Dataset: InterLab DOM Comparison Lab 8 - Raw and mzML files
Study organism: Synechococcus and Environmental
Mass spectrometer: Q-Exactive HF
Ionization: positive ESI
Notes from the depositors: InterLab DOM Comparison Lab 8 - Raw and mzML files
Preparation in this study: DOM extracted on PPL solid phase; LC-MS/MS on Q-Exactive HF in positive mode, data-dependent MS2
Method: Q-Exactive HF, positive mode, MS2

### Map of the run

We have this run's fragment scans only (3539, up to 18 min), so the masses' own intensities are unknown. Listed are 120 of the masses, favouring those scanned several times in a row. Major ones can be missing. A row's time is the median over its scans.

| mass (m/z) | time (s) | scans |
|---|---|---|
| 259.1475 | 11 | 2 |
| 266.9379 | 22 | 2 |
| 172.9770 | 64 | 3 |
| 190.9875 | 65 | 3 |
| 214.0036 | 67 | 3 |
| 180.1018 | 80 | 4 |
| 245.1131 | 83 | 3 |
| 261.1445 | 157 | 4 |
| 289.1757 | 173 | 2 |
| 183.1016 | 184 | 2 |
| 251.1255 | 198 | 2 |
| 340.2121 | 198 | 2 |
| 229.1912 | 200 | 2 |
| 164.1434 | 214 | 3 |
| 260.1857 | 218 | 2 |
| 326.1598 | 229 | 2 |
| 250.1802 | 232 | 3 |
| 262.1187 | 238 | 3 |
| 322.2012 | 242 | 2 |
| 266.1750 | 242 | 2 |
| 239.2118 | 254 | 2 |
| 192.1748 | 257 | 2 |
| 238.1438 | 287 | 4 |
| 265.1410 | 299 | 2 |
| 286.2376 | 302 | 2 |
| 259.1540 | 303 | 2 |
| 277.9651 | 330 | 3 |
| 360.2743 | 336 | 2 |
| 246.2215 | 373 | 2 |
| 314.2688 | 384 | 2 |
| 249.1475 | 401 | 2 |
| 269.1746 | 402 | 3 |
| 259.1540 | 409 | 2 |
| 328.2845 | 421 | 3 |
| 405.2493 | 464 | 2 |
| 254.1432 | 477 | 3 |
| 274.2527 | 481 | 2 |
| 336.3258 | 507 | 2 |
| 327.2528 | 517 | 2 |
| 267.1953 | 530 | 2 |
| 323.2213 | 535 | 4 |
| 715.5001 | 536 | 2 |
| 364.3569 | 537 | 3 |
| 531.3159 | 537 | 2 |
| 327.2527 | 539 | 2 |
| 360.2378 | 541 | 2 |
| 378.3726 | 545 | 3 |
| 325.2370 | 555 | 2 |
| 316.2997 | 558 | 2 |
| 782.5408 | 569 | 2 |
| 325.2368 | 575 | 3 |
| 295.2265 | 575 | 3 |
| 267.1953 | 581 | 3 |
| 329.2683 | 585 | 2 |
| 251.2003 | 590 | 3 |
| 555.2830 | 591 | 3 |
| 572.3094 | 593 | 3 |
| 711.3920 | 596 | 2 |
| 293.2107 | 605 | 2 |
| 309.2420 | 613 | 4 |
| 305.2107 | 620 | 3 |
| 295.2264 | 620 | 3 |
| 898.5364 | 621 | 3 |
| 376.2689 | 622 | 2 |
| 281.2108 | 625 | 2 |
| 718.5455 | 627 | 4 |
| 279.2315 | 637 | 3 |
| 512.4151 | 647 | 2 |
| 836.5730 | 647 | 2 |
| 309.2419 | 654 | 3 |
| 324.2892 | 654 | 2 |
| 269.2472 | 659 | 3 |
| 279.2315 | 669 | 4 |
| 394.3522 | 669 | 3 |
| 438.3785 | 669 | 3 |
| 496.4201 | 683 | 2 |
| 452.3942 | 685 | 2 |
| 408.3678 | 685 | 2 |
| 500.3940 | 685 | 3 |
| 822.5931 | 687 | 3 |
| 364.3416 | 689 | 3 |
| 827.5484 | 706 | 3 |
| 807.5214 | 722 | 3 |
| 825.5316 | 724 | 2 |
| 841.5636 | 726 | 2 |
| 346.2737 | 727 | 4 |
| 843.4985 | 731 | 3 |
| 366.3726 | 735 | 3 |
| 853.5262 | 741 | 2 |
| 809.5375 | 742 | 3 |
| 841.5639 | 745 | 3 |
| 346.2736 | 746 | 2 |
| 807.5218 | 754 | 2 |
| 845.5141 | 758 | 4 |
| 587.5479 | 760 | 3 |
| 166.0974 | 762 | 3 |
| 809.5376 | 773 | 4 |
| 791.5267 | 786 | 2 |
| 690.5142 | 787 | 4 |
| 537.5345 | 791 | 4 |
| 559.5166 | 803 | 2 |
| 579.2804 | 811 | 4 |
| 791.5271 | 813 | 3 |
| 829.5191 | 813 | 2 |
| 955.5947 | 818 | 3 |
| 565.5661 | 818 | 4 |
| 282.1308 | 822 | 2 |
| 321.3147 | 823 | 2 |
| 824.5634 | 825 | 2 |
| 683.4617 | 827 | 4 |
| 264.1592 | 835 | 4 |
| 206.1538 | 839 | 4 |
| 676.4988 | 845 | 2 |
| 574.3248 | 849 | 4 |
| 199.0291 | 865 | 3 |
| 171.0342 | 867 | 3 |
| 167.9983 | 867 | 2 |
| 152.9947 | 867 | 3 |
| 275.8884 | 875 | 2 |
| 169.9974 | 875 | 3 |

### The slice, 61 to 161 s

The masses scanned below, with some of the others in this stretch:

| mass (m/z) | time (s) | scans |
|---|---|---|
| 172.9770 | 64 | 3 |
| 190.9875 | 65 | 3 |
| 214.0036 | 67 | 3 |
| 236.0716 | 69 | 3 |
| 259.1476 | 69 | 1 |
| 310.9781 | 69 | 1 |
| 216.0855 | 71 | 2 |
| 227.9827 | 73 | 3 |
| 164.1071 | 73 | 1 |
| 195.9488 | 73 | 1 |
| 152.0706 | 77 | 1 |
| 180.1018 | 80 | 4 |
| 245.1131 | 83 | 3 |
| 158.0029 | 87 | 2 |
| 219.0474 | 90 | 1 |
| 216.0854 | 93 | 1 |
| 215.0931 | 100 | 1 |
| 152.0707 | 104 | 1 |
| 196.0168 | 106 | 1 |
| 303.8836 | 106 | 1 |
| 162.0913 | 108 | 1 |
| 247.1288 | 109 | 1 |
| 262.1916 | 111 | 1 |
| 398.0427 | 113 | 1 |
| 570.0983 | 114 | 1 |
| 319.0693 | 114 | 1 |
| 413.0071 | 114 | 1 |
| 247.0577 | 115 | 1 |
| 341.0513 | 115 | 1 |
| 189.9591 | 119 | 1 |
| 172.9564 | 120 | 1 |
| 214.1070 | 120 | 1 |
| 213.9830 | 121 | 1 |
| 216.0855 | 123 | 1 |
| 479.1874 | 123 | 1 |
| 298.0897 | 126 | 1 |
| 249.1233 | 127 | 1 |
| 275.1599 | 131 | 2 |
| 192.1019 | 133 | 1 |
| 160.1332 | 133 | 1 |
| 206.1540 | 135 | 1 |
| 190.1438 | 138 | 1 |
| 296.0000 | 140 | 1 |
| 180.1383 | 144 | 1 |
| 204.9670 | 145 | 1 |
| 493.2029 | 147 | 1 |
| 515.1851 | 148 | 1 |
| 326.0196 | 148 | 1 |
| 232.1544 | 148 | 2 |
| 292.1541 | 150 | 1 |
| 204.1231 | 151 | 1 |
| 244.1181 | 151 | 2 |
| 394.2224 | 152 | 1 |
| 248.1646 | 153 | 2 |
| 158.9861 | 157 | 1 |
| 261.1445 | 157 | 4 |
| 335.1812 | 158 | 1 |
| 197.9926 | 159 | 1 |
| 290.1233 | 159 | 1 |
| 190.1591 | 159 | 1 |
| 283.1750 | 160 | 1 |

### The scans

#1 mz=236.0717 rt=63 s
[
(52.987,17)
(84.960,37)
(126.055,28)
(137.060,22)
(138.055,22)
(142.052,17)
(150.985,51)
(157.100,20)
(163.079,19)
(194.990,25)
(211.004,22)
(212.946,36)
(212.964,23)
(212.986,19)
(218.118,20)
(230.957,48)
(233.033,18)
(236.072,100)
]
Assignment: Tentative composition C10H15NNaO2S+. This ion alone may not settle the call.

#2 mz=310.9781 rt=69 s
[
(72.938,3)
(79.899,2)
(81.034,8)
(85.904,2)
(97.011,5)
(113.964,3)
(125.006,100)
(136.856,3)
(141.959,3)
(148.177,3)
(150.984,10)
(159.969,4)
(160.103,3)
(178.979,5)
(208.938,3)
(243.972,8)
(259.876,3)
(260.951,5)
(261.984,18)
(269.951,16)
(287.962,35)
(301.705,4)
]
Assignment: Reads as inorganic or metal-containing ion. Estimated probability 0.80.

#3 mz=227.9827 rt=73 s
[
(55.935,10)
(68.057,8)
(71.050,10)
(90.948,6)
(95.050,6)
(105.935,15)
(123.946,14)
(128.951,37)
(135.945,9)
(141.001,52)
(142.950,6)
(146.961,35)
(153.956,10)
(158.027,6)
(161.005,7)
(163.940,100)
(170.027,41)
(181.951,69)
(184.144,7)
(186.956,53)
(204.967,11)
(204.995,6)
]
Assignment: Reads as inorganic or metal-containing ion. Estimated probability 0.80.

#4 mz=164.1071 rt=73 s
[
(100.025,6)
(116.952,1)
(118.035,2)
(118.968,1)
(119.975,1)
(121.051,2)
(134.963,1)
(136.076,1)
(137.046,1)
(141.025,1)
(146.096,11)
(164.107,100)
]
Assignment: C10H14NO+; most likely C10H13NO as [M+H]+. No structure assigned.

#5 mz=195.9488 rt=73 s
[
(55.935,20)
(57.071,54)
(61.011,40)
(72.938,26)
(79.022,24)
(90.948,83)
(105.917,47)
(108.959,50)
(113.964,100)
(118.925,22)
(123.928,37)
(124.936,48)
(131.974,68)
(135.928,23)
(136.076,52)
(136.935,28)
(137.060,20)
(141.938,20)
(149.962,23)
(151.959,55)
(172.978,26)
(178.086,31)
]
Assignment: Reads as inorganic or metal-containing ion. Estimated probability 0.80.

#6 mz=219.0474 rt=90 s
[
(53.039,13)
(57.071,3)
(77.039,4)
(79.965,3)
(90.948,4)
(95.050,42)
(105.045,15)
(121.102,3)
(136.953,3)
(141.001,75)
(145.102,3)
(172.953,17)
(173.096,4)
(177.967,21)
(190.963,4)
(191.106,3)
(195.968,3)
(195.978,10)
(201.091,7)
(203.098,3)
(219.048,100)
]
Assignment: Diphenylsulfone, O=S(=O)(c1ccccc1)c1ccccc1 or a close isomer (C12H10O2S, [M+H]+). Estimated probability 0.97. Class: Benzene and substituted derivatives.
Assigned peaks:
  219.048 C12H11O2S+ (precursor)
  141.001 C6H5O2S+
  95.050 C6H7O+
  77.039 C6H5+
  53.039 C4H5+
Structure candidates for C12H10O2S [M+H]+, most likely first:
  0.47 Diphenylsulfone, O=S(=O)(c1ccccc1)c1ccccc1
  0.53 not listed

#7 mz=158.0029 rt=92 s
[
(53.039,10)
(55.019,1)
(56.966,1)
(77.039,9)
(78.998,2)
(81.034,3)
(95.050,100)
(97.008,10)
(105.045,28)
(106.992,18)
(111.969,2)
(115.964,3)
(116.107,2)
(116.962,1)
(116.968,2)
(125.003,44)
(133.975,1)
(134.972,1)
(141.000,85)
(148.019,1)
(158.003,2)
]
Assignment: No formula scored well. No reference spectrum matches.

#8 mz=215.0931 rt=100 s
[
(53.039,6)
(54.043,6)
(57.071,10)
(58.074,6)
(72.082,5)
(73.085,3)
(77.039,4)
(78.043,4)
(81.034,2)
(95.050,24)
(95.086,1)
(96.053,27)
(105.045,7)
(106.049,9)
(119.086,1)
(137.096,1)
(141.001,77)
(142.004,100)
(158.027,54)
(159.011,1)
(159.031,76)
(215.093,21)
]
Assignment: Precursor loses C4H8 to 159.031. No formula scored well. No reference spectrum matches.

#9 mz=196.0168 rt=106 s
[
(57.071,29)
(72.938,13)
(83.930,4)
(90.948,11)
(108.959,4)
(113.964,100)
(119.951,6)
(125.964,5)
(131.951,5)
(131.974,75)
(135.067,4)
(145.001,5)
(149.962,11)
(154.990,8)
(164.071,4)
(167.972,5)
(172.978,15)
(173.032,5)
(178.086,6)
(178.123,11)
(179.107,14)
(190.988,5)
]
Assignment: Reads as inorganic or metal-containing ion. Estimated probability 0.80.

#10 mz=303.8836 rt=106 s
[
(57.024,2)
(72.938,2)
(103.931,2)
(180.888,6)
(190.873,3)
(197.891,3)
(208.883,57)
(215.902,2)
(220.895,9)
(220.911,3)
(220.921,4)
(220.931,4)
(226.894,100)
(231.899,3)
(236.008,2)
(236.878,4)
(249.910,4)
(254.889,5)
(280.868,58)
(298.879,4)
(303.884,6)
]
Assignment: Reads as inorganic or metal-containing ion. Estimated probability 0.80.

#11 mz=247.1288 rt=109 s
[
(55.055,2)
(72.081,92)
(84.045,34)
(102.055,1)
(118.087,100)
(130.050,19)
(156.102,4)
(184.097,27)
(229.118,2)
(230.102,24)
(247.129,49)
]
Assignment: [M+H]+ of C10H18N2O5, probably gamma-glutamylvaline, CC(C)C(NC(=O)CCC(N)C(=O)O)C(=O)O. Estimated probability 0.71. Class: Carboxylic acids and derivatives.
Assigned peaks:
  247.129 C10H19N2O5+ (precursor)
  230.102 C10H16NO5+
  184.097 C9H14NO3+
  156.102 C8H14NO2+
  130.050 C5H8NO3+ (piece *C(=O)CCC(N)C(=O)O)
  118.087 C5H12NO2+ (piece *NC(C(=O)O)C(C)C)
  84.045 C4H6NO+
  72.081 C4H10N+ valine immonium
Structure candidates for C10H18N2O5 [M+H]+, most likely first:
  0.71 gamma-glutamylvaline, CC(C)C(NC(=O)CCC(N)C(=O)O)C(=O)O
  0.04 2-amino-5-[[(1S)-1-carboxybutyl]amino]-5-oxopentanoic acid, CCCC(NC(=O)CCC(N)C(=O)O)C(=O)O
  0.25 not listed

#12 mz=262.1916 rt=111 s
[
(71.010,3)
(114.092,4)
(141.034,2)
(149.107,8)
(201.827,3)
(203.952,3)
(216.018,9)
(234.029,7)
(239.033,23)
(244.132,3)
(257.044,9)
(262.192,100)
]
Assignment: No formula scored well. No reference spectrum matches.

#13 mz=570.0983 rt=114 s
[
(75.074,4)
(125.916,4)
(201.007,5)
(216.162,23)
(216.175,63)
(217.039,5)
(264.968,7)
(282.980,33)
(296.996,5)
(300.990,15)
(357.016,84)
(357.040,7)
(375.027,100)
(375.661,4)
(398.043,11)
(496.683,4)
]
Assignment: No formula scored well. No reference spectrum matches.

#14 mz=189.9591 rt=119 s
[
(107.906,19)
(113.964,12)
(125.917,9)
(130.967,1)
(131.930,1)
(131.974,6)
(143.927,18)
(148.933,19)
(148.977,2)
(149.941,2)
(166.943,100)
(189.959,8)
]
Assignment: Reads as inorganic or metal-containing ion. Estimated probability 0.80.

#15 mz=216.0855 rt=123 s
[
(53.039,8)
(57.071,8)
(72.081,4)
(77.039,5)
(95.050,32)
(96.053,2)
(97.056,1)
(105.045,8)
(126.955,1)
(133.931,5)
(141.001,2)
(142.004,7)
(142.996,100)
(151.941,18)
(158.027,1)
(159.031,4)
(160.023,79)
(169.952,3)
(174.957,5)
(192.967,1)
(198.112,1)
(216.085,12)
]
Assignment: Precursor loses C4H8 to 160.023. No formula scored well. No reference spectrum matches.

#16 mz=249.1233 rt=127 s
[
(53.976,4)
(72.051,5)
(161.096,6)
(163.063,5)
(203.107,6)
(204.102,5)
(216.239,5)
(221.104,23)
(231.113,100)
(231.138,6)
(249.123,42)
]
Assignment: C13H17N2O3+; most likely C13H16N2O3 as [M+H]+. No structure assigned. Estimated probability 0.73.
Assigned peaks:
  249.123 C13H17N2O3+ (precursor)
  231.113 C13H15N2O2+
  204.102 C12H14NO2+
  161.096 C11H13O+
Structure candidates for C13H16N2O3 [M+H]+, most likely first:
  0.12 COc1ccc(C(O)c2nccn2C)cc1OC
  0.88 not listed

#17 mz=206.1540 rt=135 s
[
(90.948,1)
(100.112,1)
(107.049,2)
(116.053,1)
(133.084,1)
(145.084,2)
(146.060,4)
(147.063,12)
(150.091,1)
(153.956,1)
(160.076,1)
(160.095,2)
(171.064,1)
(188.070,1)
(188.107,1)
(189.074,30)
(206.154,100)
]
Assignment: The ion is C13H20NO+. This ion alone may not settle the call.

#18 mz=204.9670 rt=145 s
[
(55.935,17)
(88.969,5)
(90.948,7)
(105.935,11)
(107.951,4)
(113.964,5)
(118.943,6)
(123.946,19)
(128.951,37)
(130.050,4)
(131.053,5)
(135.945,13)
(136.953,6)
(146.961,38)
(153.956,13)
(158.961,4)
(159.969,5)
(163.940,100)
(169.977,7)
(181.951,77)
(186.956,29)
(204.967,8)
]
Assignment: Reads as inorganic or metal-containing ion. Estimated probability 0.80.

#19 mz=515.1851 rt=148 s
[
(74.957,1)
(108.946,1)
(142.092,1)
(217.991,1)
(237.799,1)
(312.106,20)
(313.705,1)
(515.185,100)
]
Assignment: C20H32N2NaO12+; most likely C20H32N2O12 as [M+Na]+. No structure assigned. Estimated probability 0.87. Class: Organooxygen compounds. This ion alone may not settle the call.
Assigned peaks:
  515.185 C20H32N2NaO12+ (precursor)
  312.106 C12H19NNaO7+
  217.991 C4H5NNaO8+

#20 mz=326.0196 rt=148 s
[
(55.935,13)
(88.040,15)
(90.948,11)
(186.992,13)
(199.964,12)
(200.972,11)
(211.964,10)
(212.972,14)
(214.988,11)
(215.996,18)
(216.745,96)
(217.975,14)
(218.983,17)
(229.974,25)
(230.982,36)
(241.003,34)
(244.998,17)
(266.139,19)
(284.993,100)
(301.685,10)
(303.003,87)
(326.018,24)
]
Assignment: No formula scored well. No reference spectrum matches.

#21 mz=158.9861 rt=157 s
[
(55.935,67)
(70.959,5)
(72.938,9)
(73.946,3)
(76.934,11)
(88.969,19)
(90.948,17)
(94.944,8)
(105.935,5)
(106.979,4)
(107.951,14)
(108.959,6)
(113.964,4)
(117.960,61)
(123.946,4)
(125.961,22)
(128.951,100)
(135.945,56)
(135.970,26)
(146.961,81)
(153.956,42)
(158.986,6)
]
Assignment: Reads as inorganic or metal-containing ion. Estimated probability 0.80.

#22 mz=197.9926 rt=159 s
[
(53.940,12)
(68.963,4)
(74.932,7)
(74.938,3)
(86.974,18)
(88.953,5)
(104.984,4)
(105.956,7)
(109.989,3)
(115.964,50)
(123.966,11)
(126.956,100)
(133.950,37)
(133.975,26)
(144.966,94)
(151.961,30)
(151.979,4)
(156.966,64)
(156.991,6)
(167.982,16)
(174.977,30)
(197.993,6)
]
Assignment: Reads as inorganic or metal-containing ion. Estimated probability 0.80.

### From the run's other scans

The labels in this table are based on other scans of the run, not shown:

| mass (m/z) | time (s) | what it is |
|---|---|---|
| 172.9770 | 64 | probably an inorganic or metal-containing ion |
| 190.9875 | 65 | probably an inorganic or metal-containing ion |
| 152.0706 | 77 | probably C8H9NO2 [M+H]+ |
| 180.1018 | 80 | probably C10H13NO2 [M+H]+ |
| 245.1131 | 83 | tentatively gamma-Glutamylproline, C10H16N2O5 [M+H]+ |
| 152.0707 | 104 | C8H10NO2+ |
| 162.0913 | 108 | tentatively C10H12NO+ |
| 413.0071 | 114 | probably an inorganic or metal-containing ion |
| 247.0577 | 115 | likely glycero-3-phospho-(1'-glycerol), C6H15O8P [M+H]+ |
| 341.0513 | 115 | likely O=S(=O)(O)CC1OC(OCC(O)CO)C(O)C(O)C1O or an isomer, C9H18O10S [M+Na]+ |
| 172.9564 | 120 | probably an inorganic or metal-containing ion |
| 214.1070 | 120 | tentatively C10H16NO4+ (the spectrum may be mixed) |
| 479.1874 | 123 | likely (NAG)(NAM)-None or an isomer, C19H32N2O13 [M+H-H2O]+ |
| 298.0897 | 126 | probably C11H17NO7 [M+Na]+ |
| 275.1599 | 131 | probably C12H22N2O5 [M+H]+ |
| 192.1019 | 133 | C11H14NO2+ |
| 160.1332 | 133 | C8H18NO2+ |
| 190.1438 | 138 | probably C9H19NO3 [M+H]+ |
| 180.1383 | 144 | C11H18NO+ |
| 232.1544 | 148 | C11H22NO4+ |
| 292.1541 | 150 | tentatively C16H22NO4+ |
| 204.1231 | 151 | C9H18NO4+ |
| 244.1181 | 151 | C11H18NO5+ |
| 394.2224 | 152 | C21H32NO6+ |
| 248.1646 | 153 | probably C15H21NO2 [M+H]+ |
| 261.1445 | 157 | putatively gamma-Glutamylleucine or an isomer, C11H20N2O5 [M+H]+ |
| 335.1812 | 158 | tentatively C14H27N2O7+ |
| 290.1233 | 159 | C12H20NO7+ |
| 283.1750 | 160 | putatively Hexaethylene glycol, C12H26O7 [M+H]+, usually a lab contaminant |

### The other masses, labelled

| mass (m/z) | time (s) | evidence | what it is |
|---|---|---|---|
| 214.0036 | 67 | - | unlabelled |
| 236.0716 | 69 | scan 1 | tentatively C10H15NNaO2S+ |
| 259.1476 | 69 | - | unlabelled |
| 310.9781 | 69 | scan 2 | probably an inorganic or metal-containing ion |
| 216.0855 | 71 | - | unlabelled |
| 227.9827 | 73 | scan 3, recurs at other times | probably an inorganic or metal-containing ion (perhaps background, or a peak's tail) |
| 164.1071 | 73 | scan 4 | probably C10H13NO [M+H]+ |
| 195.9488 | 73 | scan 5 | probably an inorganic or metal-containing ion |
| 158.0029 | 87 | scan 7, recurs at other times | unlabelled (perhaps background, or a peak's tail) |
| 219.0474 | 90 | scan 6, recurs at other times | Diphenylsulfone or an isomer, C12H10O2S [M+H]+, usually a lab contaminant (perhaps background, or a peak's tail) |
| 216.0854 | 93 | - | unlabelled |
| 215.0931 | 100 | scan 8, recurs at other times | unlabelled (perhaps background, or a peak's tail) |
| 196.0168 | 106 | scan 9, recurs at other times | probably an inorganic or metal-containing ion (perhaps background, or a peak's tail) |
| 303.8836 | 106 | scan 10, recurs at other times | probably an inorganic or metal-containing ion (perhaps background, or a peak's tail) |
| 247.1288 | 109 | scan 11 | likely gamma-glutamylvaline, C10H18N2O5 [M+H]+ |
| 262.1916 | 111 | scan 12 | unlabelled |
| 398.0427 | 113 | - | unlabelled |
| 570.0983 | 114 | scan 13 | unlabelled |
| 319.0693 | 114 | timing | probably [M+H]+ of the molecule that gives 341.0513 (likely O=S(=O)(O)CC1OC(OCC(O)CO)C(O)C(O)C1O or an isomer) |
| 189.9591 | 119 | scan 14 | probably an inorganic or metal-containing ion |
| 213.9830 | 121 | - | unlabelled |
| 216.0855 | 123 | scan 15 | unlabelled |
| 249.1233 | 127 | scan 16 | probably C13H16N2O3 [M+H]+ |
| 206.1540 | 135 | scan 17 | probably C13H20NO+ |
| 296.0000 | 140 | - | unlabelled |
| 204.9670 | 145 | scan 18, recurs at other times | probably an inorganic or metal-containing ion (perhaps background, or a peak's tail) |
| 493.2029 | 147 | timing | probably [M+H]+ of the molecule that gives 515.1851 (C20H32N2O12) |
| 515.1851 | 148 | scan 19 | probably C20H32N2O12 [M+Na]+ |
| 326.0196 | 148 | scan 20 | unlabelled |
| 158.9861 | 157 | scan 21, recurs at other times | probably an inorganic or metal-containing ion (perhaps background, or a peak's tail) |
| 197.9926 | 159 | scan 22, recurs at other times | probably an inorganic or metal-containing ion (perhaps background, or a peak's tail) |
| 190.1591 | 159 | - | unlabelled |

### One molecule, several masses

- At 115 s, 2 masses probably come from one molecule, likely O=S(=O)(O)CC1OC(OCC(O)CO)C(O)C(O)C1O or an isomer (C9H18O10S): 341.0513 [M+Na]+ and 319.0693 [M+H]+.
- At 148 s, 2 masses probably come from one molecule, C20H32N2O12: 515.1851 [M+Na]+ and 493.2029 [M+H]+.